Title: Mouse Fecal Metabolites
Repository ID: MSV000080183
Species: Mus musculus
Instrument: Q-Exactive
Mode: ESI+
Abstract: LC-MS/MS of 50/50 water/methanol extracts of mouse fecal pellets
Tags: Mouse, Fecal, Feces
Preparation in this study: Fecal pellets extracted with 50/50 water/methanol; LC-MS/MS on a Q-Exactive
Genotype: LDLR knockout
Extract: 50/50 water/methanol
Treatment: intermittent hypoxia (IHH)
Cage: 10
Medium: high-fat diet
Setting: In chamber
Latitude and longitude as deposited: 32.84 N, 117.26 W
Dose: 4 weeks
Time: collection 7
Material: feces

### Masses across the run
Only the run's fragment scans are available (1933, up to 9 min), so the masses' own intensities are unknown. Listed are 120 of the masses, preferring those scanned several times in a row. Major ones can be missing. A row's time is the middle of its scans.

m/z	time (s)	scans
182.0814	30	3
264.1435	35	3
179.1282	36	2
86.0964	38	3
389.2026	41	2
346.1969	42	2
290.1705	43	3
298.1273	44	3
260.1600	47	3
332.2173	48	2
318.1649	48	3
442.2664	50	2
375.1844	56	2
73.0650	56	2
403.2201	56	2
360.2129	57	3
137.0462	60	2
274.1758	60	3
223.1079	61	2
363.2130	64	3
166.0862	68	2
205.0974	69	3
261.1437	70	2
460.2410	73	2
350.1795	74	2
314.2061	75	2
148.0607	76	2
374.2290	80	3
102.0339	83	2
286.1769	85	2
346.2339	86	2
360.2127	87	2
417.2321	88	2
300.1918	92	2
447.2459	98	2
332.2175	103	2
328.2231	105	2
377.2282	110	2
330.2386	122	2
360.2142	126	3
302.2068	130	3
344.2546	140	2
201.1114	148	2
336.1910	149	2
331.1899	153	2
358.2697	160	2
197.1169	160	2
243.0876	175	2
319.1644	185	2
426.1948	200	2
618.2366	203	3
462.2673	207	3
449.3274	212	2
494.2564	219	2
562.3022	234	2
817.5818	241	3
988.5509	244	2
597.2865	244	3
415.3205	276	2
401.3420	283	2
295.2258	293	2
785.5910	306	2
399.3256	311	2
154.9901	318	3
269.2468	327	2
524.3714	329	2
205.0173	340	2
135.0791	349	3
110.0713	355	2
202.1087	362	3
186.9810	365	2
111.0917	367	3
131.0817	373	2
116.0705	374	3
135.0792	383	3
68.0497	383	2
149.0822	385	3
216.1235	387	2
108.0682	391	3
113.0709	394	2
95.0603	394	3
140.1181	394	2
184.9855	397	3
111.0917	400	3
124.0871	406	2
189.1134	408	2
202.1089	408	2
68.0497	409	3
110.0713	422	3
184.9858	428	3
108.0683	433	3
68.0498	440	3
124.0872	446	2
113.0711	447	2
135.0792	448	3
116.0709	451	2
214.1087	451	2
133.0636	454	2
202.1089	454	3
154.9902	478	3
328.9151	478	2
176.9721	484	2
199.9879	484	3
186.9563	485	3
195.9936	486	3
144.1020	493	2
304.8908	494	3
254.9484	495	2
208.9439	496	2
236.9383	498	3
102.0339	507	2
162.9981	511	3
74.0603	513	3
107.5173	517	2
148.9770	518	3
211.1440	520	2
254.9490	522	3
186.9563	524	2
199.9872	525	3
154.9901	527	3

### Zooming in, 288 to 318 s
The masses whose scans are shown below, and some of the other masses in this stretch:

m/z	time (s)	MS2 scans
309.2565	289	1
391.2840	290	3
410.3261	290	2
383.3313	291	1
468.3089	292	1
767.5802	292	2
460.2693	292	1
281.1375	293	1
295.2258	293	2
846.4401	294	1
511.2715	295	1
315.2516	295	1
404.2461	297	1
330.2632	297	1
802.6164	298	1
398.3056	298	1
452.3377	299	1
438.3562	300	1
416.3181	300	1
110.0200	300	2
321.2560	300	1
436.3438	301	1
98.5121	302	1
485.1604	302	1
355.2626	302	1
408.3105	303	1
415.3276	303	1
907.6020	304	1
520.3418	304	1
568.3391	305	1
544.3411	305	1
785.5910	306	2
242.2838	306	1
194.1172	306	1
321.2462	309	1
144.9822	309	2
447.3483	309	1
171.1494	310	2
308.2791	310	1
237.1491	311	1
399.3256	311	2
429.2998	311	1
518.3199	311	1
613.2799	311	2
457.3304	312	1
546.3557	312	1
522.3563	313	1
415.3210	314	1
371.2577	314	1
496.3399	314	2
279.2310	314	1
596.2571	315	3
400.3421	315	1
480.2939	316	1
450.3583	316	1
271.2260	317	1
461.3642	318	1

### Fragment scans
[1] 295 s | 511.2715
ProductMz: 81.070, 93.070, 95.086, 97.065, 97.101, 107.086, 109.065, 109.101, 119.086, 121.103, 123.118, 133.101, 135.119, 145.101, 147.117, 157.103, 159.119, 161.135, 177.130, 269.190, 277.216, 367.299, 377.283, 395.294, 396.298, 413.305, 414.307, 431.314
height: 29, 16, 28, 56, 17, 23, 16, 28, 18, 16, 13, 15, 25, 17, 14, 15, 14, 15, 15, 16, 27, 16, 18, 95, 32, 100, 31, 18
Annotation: C27H43O7S+; most likely C27H42O7S as [M+H]+. No structure assigned. (p = 0.92).
Assigned peaks: 431.314 = C27H43O4+ (loss of SO3); 413.305 = C27H41O3+ (loss of H2O4S); 395.294 = C24H43O2S+ (loss of C3O5); 367.299 = C26H39O+ (loss of CH4O6S); 277.216 = C18H29O2+; 269.190 = C19H25O+; 177.130 = C9H21OS+; 161.135 = C9H21S+; 159.119 = C9H19S+; 157.103 = C9H17S+; 147.117 = C11H15+; 145.101 = C11H13+; 133.101 = C10H13+; 119.086 = C9H11+; 109.101 = C8H13+; 109.065 = C7H9O+; 107.086 = C8H11+; 97.101 = C7H13+; 97.065 = C6H9O+; 95.086 = C7H11+; 93.070 = C7H9+; 81.070 = C6H9+

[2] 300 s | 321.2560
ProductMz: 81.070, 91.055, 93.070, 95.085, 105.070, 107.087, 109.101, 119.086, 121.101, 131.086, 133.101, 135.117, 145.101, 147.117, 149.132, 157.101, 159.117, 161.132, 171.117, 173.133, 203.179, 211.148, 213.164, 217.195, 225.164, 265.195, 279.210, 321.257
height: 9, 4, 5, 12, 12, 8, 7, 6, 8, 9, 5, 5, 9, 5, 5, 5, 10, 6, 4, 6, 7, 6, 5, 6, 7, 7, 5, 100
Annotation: Best ion formula, uncertain: C24H33+. The call may need more than this one scan. (p = 0.62).
Assigned peaks: 321.257 = C24H33+ (precursor); 279.210 = C21H27+ (loss of C3H6); 265.195 = C20H25+ (loss of C4H8); 225.164 = C17H21+ (loss of C7H12); 217.195 = C16H25+ (loss of C8H8); 213.164 = C16H21+ (loss of C8H12); 211.148 = C16H19+ (loss of C8H14); 203.179 = C15H23+ (loss of C9H10); 173.133 = C13H17+ (loss of C11H16); 171.117 = C13H15+ (loss of C11H18); 161.132 = C12H17+ (loss of C12H16); 159.117 = C12H15+ (loss of C12H18); 157.101 = C12H13+ (loss of C12H20); 149.132 = C11H17+ (loss of C13H16); 147.117 = C11H15+ (loss of C13H18); 145.101 = C11H13+ (loss of C13H20); 135.117 = C10H15+ (loss of C14H18); 133.101 = C10H13+ (loss of C14H20); 131.086 = C10H11+ (loss of C14H22); 121.101 = C9H13+; 119.086 = C9H11+; 109.101 = C8H13+; 107.087 = C8H11+; 105.070 = C8H9+; 95.085 = C7H11+; 93.070 = C7H9+; 91.055 = C7H7+; 81.070 = C6H9+

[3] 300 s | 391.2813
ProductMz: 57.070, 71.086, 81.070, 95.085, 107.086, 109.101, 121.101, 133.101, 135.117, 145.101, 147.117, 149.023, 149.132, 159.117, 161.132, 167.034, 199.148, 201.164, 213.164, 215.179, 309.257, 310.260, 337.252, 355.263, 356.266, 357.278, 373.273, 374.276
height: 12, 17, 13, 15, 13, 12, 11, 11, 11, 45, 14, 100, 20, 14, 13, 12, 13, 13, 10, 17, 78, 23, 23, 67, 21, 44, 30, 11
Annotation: [M+H]+ of C24H38O4; probably 12-Ketolithocholic acid, CC(CCC(=O)O)C1CCC2C3CCC4CC(O)CCC4(C)C3CC(=O)C12C or a near isomer. (p = 0.85). Likely class: Steroids and steroid derivatives.
Assigned peaks: 373.273 = C24H37O3+ (loss of H2O); 355.263 = C24H35O2+ (loss of 2 H2O); 337.252 = C24H33O+ (loss of 3 H2O); 309.257 = C23H33+; 215.179 = C16H23+ (loss of C8H16O4); 213.164 = C16H21+ (loss of C8H18O4); 201.164 = C15H21+ (loss of C9H18O4); 199.148 = C15H19+ (loss of C9H20O4); 167.034 = C8H7O4+; 161.132 = C12H17+; 159.117 = C12H15+; 149.132 = C11H17+; 149.023 = C8H5O3+; 147.117 = C11H15+; 145.101 = C11H13+; 135.117 = C10H15+; 133.101 = C10H13+; 121.101 = C9H13+; 109.101 = C8H13+; 107.086 = C8H11+; 95.085 = C7H11+; 81.070 = C6H9+; 71.086 = C5H11+; 57.070 = C4H9+
Structure candidates for C24H38O4 [M+H]+, most likely first: 12-Ketolithocholic acid, CC(CCC(=O)O)C1CCC2C3CCC4CC(O)CCC4(C)C3CC(=O)C12C 28%; 3beta-Hydroxy-11-oxo-5beta-cholan-24-oic Acid, CC(CCC(=O)O)C1CCC2C3CCC4CC(O)CCC4(C)C3C(=O)CC12C 7%; 7beta-Hydroxy-12-oxo-5beta-cholan-24-oic Acid, CC(CCC(=O)O)C1CCC2C3C(O)CC4CCCCC4(C)C3CC(=O)C12C 4%; 3alpha,7beta-Dihydroxy-5beta-chol-22-en-24-oic Acid, CC(C=CC(=O)O)C1CCC2C3C(O)CC4CC(O)CCC4(C)C3CCC12C 3%; none of these 58%

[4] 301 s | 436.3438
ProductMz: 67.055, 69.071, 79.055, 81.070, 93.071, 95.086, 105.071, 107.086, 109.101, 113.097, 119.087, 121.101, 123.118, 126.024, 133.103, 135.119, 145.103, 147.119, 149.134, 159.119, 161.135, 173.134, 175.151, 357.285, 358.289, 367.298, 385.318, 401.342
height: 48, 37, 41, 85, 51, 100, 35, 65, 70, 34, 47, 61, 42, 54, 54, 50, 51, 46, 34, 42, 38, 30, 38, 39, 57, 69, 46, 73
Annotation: Best ion formula, uncertain: C26H46NO4+. (p = 0.78).
Assigned peaks: 173.134 = C13H17+; 149.134 = C11H17+; 121.101 = C9H13+; 113.097 = C7H13O+; 109.101 = C8H13+; 107.086 = C8H11+; 105.071 = C8H9+; 95.086 = C7H11+; 93.071 = C7H9+; 81.070 = C6H9+; 79.055 = C6H7+; 69.071 = C5H9+; 67.055 = C5H7+

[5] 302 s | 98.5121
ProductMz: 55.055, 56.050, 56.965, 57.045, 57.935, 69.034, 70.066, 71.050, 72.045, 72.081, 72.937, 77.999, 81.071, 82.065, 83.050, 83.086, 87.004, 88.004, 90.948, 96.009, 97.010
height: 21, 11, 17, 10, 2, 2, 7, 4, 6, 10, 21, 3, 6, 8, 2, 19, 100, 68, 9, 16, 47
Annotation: No confident formula. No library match.

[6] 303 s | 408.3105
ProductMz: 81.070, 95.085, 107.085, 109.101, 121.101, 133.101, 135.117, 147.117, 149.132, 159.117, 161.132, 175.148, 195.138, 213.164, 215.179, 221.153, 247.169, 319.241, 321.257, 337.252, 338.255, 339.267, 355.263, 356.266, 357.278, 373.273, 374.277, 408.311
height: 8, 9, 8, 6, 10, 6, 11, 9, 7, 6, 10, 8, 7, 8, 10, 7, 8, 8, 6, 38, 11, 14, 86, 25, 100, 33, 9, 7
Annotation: The ion is C24H42NO4+. (p = 1.00). Likely class: Steroids and steroid derivatives.
Assigned peaks: 408.311 = C24H42NO4+ (precursor); 373.273 = C24H37O3+ (loss of H2O + NH3); 355.263 = C24H35O2+ (loss of 2 H2O + NH3); 337.252 = C24H33O+; 319.241 = C24H31+; 247.169 = C16H23O2+ (loss of C8H19NO2); 221.153 = C14H21O2+ (loss of C10H21NO2); 215.179 = C16H23+ (loss of C8H19NO4); 213.164 = C16H21+; 195.138 = C12H19O2+; 175.148 = C13H19+; 161.132 = C12H17+; 159.117 = C12H15+; 149.132 = C11H17+; 147.117 = C11H15+; 135.117 = C10H15+; 133.101 = C10H13+; 121.101 = C9H13+; 109.101 = C8H13+; 107.085 = C8H11+; 95.085 = C7H11+; 81.070 = C6H9+

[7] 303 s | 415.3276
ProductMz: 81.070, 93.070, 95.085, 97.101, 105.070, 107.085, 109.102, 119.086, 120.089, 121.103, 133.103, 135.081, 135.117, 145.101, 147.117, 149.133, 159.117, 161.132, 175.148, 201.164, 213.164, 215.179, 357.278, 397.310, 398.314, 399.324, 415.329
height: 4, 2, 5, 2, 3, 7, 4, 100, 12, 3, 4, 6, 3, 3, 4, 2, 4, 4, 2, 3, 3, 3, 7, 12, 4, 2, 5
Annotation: By mass alone: 119.086 C9H11+, 107.085 C8H11+, 95.085 C7H11+. No confident formula. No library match.

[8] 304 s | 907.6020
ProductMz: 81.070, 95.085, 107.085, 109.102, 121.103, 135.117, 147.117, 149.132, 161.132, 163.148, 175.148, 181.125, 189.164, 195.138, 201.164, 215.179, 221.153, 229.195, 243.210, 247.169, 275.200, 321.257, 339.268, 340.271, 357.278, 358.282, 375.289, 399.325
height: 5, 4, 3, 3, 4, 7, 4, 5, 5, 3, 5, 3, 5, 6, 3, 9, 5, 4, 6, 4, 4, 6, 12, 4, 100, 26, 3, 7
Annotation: By mass alone: 135.117 C10H15+, 81.070 C6H9+. No confident formula. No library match.

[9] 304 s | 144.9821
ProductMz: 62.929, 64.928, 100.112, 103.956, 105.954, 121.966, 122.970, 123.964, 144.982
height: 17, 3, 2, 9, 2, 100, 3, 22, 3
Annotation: Reads as inorganic or metal-containing ion. (p = 0.80)

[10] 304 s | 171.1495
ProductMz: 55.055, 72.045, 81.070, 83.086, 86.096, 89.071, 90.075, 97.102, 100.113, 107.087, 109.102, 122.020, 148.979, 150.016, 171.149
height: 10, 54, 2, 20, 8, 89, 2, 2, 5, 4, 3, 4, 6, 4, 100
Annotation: C9H19N2O+; most likely C9H18N2O as [M+H]+. No structure assigned. (p = 0.88).
Assigned peaks: 171.149 = C9H19N2O+ (precursor); 107.087 = C8H11+; 100.113 = C6H14N+ (loss of C3H5NO); 89.071 = C3H9N2O+ (loss of C6H10); 86.096 = C5H12N+ (loss of C4H7NO); 83.086 = C6H11+ (loss of C3H8N2O); 72.045 = C3H6NO+ (loss of C6H13N); 55.055 = C4H7+ (loss of C5H12N2O)
Structure candidates for C9H18N2O [M+H]+, most likely first: 3-Cyclohexyl-1,1-dimethylurea, CN(C)C(=O)NC1CCCCC1 16%; none of these 84%

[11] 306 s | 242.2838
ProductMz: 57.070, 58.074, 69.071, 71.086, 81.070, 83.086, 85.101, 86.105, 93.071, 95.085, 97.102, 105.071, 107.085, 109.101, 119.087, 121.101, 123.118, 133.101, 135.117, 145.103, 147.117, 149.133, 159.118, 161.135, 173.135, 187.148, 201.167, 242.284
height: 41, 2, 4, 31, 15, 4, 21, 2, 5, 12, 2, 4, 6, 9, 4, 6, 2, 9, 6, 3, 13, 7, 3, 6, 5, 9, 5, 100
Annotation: The ion is C16H36N+.

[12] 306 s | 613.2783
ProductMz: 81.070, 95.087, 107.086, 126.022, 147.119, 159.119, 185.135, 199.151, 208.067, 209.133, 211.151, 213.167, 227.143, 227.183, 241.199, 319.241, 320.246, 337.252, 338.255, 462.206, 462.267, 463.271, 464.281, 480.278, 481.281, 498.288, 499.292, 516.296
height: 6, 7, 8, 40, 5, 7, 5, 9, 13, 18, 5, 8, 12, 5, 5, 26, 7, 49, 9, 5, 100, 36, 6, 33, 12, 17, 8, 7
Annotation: [M+NH4]+ of C26H45NO10S2; a weak lead is 3-Sulfocholyltaurine, CC(CCC(=O)NCCS(=O)(=O)O)C1CCC2C3C(O)CC4CC(OS(=O)(=O)O)CCC4(C)C3CC(O)C12C or something close to it. (p = 0.52). Likely class: Steroids and steroid derivatives.
Assigned peaks: 498.288 = C23H48NO6S2+ (loss of C3HNO4); 241.199 = C15H29S+; 227.183 = C14H27S+; 227.143 = C16H19O+; 213.167 = C13H25S+; 211.151 = C13H23S+; 199.151 = C12H23S+; 185.135 = C11H21S+; 159.119 = C9H19S+; 126.022 = C2H8NO3S+; 107.086 = C8H11+; 95.087 = C7H11+; 81.070 = C6H9+
Structure candidates for C26H45NO10S2 [M+NH4]+, most likely first: 3-Sulfocholyltaurine, CC(CCC(=O)NCCS(=O)(=O)O)C1CCC2C3C(O)CC4CC(OS(=O)(=O)O)CCC4(C)C3CC(O)C12C 28%; CC(CCC(=O)NCCS(=O)(=O)O)C1CCC2C3C(OS(=O)(=O)O)CC4CC(O)CCC4(C)C3CC(O)C12C 14%; CC(CCC(=O)NCCS(=O)(=O)O)C1CCC2C3C(O)CC4CC(O)CCC4(C)C3CC(OS(=O)(=O)O)C12C (in silico) 3%; none of these 55%

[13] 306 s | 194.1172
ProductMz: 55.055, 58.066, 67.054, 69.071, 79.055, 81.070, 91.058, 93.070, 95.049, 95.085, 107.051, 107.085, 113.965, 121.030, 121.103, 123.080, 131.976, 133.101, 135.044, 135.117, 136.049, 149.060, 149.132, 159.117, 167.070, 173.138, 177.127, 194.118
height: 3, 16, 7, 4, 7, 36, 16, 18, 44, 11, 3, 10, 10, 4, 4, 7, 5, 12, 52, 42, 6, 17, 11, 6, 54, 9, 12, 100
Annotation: The ion is C11H16NO2+. (p = 0.94).
Assigned peaks: 194.118 = C11H16NO2+ (precursor); 149.060 = C9H9O2+ (loss of C2H7N); 135.117 = C10H15+ (loss of CHNO2); 135.044 = C8H7O2+ (loss of C3H9N); 133.101 = C10H13+ (loss of CH3NO2); 123.080 = C8H11O+ (loss of C3H5NO); 121.103 = C9H13+ (loss of C2H3NO2); 107.085 = C8H11+ (loss of C3H5NO2); 95.085 = C7H11+ (loss of C4H5NO2); 95.049 = C6H7O+ (loss of C5H9NO); 93.070 = C7H9+ (loss of C4H7NO2); 81.070 = C6H9+ (loss of C5H7NO2); 79.055 = C6H7+ (loss of C5H9NO2); 69.071 = C5H9+ (loss of C6H7NO2); 67.054 = C5H7+ (loss of C6H9NO2); 58.066 = C3H8N+ (loss of C8H8O2); 55.055 = C4H7+ (loss of C7H9NO2)

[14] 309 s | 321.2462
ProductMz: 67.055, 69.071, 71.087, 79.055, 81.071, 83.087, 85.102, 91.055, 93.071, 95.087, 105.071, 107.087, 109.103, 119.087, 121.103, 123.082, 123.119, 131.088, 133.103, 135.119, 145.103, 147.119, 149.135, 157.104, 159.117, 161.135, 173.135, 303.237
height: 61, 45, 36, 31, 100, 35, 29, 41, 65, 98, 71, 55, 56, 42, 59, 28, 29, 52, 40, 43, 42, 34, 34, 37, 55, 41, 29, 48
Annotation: Mass differences fit H2O to 303.237. By mass alone: 107.087 C8H11+, 95.087 C7H11+, 93.071 C7H9+, 91.055 C7H7+, 85.102 C6H13+, 83.087 C6H11+, 81.071 C6H9+, 79.055 C6H7+, 71.087 C5H11+, 69.071 C5H9+, 67.055 C5H7+. Candidate ion formulas, none certain: C17H37O3S+, score 0.24. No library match.

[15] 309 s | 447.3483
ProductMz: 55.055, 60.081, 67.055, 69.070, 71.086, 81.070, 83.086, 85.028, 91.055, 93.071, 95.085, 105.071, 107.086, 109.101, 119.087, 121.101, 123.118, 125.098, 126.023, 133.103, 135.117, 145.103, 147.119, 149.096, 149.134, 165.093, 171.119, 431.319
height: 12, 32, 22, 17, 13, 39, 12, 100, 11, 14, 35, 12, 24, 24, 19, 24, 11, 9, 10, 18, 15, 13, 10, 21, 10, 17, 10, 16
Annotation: [M+H]+ of C28H46O4; a weak lead is CCCCCC=CCC=CCC=CCC=CCCCC(=O)OC(CCCCC)CC(=O)O or something close to it. (p = 0.51).
Assigned peaks: 431.319 = C27H43O4+ (loss of CH4); 149.096 = C10H13O+; 135.117 = C10H15+; 125.098 = C8H13O+; 123.118 = C9H15+; 121.101 = C9H13+; 119.087 = C9H11+; 109.101 = C8H13+; 107.086 = C8H11+; 105.071 = C8H9+; 95.085 = C7H11+; 93.071 = C7H9+; 91.055 = C7H7+; 85.028 = C4H5O2+; 83.086 = C6H11+; 81.070 = C6H9+; 71.086 = C5H11+; 69.070 = C5H9+; 67.055 = C5H7+; 55.055 = C4H7+

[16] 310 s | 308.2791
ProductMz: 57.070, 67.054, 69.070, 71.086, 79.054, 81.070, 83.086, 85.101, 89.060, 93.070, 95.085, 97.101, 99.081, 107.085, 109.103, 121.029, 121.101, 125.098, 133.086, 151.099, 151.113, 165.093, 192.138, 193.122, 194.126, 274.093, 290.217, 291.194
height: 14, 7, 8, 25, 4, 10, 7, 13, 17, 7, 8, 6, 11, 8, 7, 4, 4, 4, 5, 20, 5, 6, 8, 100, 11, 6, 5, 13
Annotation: C16H38NO4+; most likely C16H34O4 as [M+NH4]+. No structure assigned. Much of the strong signal is not assigned to this ion.

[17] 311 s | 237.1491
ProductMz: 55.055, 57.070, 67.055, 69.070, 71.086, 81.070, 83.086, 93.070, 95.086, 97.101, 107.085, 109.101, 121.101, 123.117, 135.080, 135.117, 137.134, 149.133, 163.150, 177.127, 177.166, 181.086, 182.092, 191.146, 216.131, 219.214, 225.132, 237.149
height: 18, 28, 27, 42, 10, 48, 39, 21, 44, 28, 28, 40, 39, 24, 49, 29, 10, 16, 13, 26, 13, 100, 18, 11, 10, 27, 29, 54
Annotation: The ion is C14H21O3+. (p = 0.98).
Assigned peaks: 237.149 = C14H21O3+ (precursor); 181.086 = C10H13O3+ (loss of C4H8); 177.127 = C12H17O+ (loss of C2H4O2); 149.133 = C11H17+ (loss of C3H4O3); 135.117 = C10H15+ (loss of C4H6O3); 135.080 = C9H11O+ (loss of C5H10O2); 123.117 = C9H15+ (loss of C5H6O3); 121.101 = C9H13+ (loss of C5H8O3); 109.101 = C8H13+ (loss of C6H8O3); 107.085 = C8H11+ (loss of C6H10O3); 97.101 = C7H13+ (loss of C7H8O3); 95.086 = C7H11+ (loss of C7H10O3); 93.070 = C7H9+ (loss of C7H12O3); 83.086 = C6H11+ (loss of C8H10O3); 81.070 = C6H9+ (loss of C8H12O3); 71.086 = C5H11+ (loss of C9H10O3); 69.070 = C5H9+ (loss of C9H12O3); 67.055 = C5H7+ (loss of C9H14O3); 57.070 = C4H9+ (loss of C10H12O3); 55.055 = C4H7+ (loss of C10H14O3)

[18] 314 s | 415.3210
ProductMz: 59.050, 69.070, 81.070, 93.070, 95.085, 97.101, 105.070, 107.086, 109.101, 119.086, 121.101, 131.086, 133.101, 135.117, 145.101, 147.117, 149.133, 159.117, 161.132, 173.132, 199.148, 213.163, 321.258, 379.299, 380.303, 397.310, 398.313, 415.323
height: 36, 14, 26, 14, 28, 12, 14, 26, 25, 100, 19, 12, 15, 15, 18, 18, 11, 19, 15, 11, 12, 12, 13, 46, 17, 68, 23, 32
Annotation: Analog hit: Muricholic acid | CC(CCC(=O)O)C1CCC2C3C(O)C(O)C4CC(O)CCC4(C)C3CCC12C | [M+H-2H2O]+ | delta +42.0470 | +C3H6. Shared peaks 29, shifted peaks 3. That gives C27H43O3+. The link is tentative.
Assigned peaks: 415.323 = C27H43O3+ (precursor); 397.310 = C27H41O2+ (loss of H2O); 379.299 = C27H39O+ (loss of 2 H2O); 213.163 = C16H21+; 199.148 = C15H19+; 173.132 = C13H17+; 161.132 = C12H17+; 159.117 = C12H15+; 149.133 = C11H17+; 147.117 = C11H15+; 145.101 = C11H13+; 135.117 = C10H15+; 133.101 = C10H13+; 131.086 = C10H11+; 121.101 = C9H13+; 119.086 = C9H11+; 109.101 = C8H13+; 107.086 = C8H11+; 105.070 = C8H9+; 97.101 = C7H13+; 95.085 = C7H11+; 93.070 = C7H9+; 81.070 = C6H9+

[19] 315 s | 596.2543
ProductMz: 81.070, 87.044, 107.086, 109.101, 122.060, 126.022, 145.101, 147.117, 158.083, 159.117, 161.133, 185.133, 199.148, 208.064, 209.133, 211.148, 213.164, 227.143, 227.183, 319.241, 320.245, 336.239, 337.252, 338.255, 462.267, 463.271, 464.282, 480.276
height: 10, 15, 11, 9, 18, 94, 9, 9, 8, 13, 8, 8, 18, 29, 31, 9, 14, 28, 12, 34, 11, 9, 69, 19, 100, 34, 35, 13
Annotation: [M+H]+ of C26H45NO10S2; a weak lead is 3-Sulfocholyltaurine, CC(CCC(=O)NCCS(=O)(=O)O)C1CCC2C3C(O)CC4CC(OS(=O)(=O)O)CCC4(C)C3CC(O)C12C or something close to it. (p = 0.52). Likely class: Steroids and steroid derivatives.
Assigned peaks: 337.252 = C24H33O+; 319.241 = C24H31+; 227.183 = C14H27S+; 227.143 = C16H19O+; 213.164 = C16H21+; 211.148 = C16H19+; 209.133 = C16H17+; 208.064 = C7H14NO4S+; 199.148 = C15H19+; 185.133 = C14H17+; 161.133 = C12H17+; 159.117 = C12H15+; 147.117 = C11H15+; 145.101 = C11H13+; 126.022 = C2H8NO3S+; 122.060 = C7H8NO+; 109.101 = C8H13+; 107.086 = C8H11+; 87.044 = C4H7O2+; 81.070 = C6H9+
Structure candidates for C26H45NO10S2 [M+H]+, most likely first: 3-Sulfocholyltaurine, CC(CCC(=O)NCCS(=O)(=O)O)C1CCC2C3C(O)CC4CC(OS(=O)(=O)O)CCC4(C)C3CC(O)C12C 17%; CC(CCC(=O)NCCS(=O)(=O)O)C1CCC2C3C(OS(=O)(=O)O)CC4CC(O)CCC4(C)C3CC(O)C12C 9%; CC(CCC(=O)NCCS(=O)(=O)O)C1CCC2C3C(OS(=O)(=O)O)C(O)C4CC(O)CCC4(C)C3CCC12C 5%; none of these 69%

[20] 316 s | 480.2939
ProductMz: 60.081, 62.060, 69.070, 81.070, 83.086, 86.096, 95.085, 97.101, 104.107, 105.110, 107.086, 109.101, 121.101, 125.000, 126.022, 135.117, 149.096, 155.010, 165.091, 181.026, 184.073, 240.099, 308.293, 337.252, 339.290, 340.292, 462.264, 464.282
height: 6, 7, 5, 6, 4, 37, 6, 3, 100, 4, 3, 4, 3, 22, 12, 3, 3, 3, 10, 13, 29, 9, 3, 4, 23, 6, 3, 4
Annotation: Best ion formula, uncertain: C26H42NO7+. The call may need more than this one scan. (p = 0.57).
Assigned peaks: 339.290 = C21H39O3+ (loss of C5H3NO4); 165.091 = C10H13O2+; 109.101 = C8H13+; 104.107 = C5H14NO+; 95.085 = C7H11+; 86.096 = C5H12N+; 83.086 = C6H11+; 81.070 = C6H9+; 69.070 = C5H9+; 62.060 = C2H8NO+; 60.081 = C3H10N+

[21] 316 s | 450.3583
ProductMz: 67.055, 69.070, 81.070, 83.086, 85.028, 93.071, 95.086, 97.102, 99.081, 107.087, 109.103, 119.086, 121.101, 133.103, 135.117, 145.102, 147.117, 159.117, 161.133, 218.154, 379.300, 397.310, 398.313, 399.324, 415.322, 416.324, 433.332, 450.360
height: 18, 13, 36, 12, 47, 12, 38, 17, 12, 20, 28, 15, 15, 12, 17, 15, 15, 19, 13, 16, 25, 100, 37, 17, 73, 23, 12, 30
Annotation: Best ion formula, uncertain: C27H48NO4+. (p = 0.50).
Assigned peaks: 450.360 = C27H48NO4+ (precursor); 433.332 = C27H45O4+ (loss of NH3); 415.322 = C27H43O3+ (loss of H2O + NH3); 397.310 = C27H41O2+ (loss of 2 H2O + NH3); 379.300 = C27H39O+; 218.154 = C14H20NO+; 161.133 = C12H17+; 159.117 = C12H15+; 147.117 = C11H15+; 145.102 = C11H13+; 135.117 = C10H15+; 121.101 = C9H13+; 119.086 = C9H11+; 109.103 = C8H13+; 107.087 = C8H11+; 99.081 = C6H11O+; 97.102 = C7H13+; 95.086 = C7H11+; 93.071 = C7H9+; 85.028 = C4H5O2+; 83.086 = C6H11+; 81.070 = C6H9+; 69.070 = C5H9+; 67.055 = C5H7+

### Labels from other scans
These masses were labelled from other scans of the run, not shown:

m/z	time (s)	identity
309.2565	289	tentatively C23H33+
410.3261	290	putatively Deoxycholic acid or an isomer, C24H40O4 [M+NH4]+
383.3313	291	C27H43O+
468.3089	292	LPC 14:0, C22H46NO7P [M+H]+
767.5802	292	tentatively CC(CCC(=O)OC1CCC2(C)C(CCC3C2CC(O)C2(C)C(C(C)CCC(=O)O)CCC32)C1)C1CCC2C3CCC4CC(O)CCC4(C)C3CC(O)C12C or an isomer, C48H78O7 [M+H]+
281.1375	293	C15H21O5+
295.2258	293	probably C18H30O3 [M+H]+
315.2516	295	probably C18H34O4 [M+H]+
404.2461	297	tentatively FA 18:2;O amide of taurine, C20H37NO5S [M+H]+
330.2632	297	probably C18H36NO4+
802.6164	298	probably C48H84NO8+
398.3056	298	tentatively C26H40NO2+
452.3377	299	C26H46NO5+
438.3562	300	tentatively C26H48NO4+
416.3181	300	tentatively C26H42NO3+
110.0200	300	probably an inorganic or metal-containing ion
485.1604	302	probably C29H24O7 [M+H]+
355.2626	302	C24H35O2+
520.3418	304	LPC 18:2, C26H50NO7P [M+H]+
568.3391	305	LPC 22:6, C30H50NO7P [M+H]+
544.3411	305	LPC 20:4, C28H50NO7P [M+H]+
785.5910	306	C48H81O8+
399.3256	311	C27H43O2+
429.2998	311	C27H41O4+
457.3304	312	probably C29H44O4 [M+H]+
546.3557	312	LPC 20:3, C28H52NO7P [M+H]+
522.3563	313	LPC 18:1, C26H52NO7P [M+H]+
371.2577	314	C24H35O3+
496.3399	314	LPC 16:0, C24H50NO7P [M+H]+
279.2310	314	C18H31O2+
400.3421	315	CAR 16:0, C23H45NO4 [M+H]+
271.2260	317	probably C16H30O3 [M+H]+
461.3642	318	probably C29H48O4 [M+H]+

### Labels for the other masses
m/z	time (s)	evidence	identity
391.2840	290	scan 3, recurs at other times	likely 12-Ketolithocholic acid or an isomer, C24H38O4 [M+H]+ (perhaps background, or a peak's tail)
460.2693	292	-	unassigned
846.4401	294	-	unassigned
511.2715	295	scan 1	probably C27H42O7S [M+H]+
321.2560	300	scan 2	tentatively C24H33+
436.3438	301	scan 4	tentatively C26H46NO4+
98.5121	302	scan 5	unassigned
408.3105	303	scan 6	C24H42NO4+
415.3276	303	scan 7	unassigned
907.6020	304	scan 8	unassigned
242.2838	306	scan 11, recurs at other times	probably C16H36N+ (perhaps background, or a peak's tail)
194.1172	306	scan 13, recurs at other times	C11H16NO2+ (perhaps background, or a peak's tail)
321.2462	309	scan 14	unassigned
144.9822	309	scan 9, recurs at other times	probably an inorganic or metal-containing ion (perhaps background, or a peak's tail)
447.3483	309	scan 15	tentatively CCCCCC=CCC=CCC=CCC=CCCCC(=O)OC(CCCCC)CC(=O)O or an isomer, C28H46O4 [M+H]+
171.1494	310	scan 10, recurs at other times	probably C9H18N2O [M+H]+ (perhaps background, or a peak's tail)
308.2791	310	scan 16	probably C16H34O4 [M+NH4]+ (the spectrum may be mixed)
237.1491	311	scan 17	C14H21O3+
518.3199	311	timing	probably [M+Na]+ of the molecule that gives 496.3399 (LPC 16:0)
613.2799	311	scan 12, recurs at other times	tentatively 3-Sulfocholyltaurine or an isomer, C26H45NO10S2 [M+NH4]+ (perhaps background, or a peak's tail)
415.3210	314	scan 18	C27H43O3+
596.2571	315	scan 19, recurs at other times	tentatively 3-Sulfocholyltaurine or an isomer, C26H45NO10S2 [M+H]+ (perhaps background, or a peak's tail)
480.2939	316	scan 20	tentatively C26H42NO7+
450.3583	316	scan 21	tentatively C27H48NO4+

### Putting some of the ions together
- At 314 s, 2 masses probably come from one molecule, LPC 16:0 (C24H50NO7P): 496.3399 [M+H]+ and 518.3199 [M+Na]+.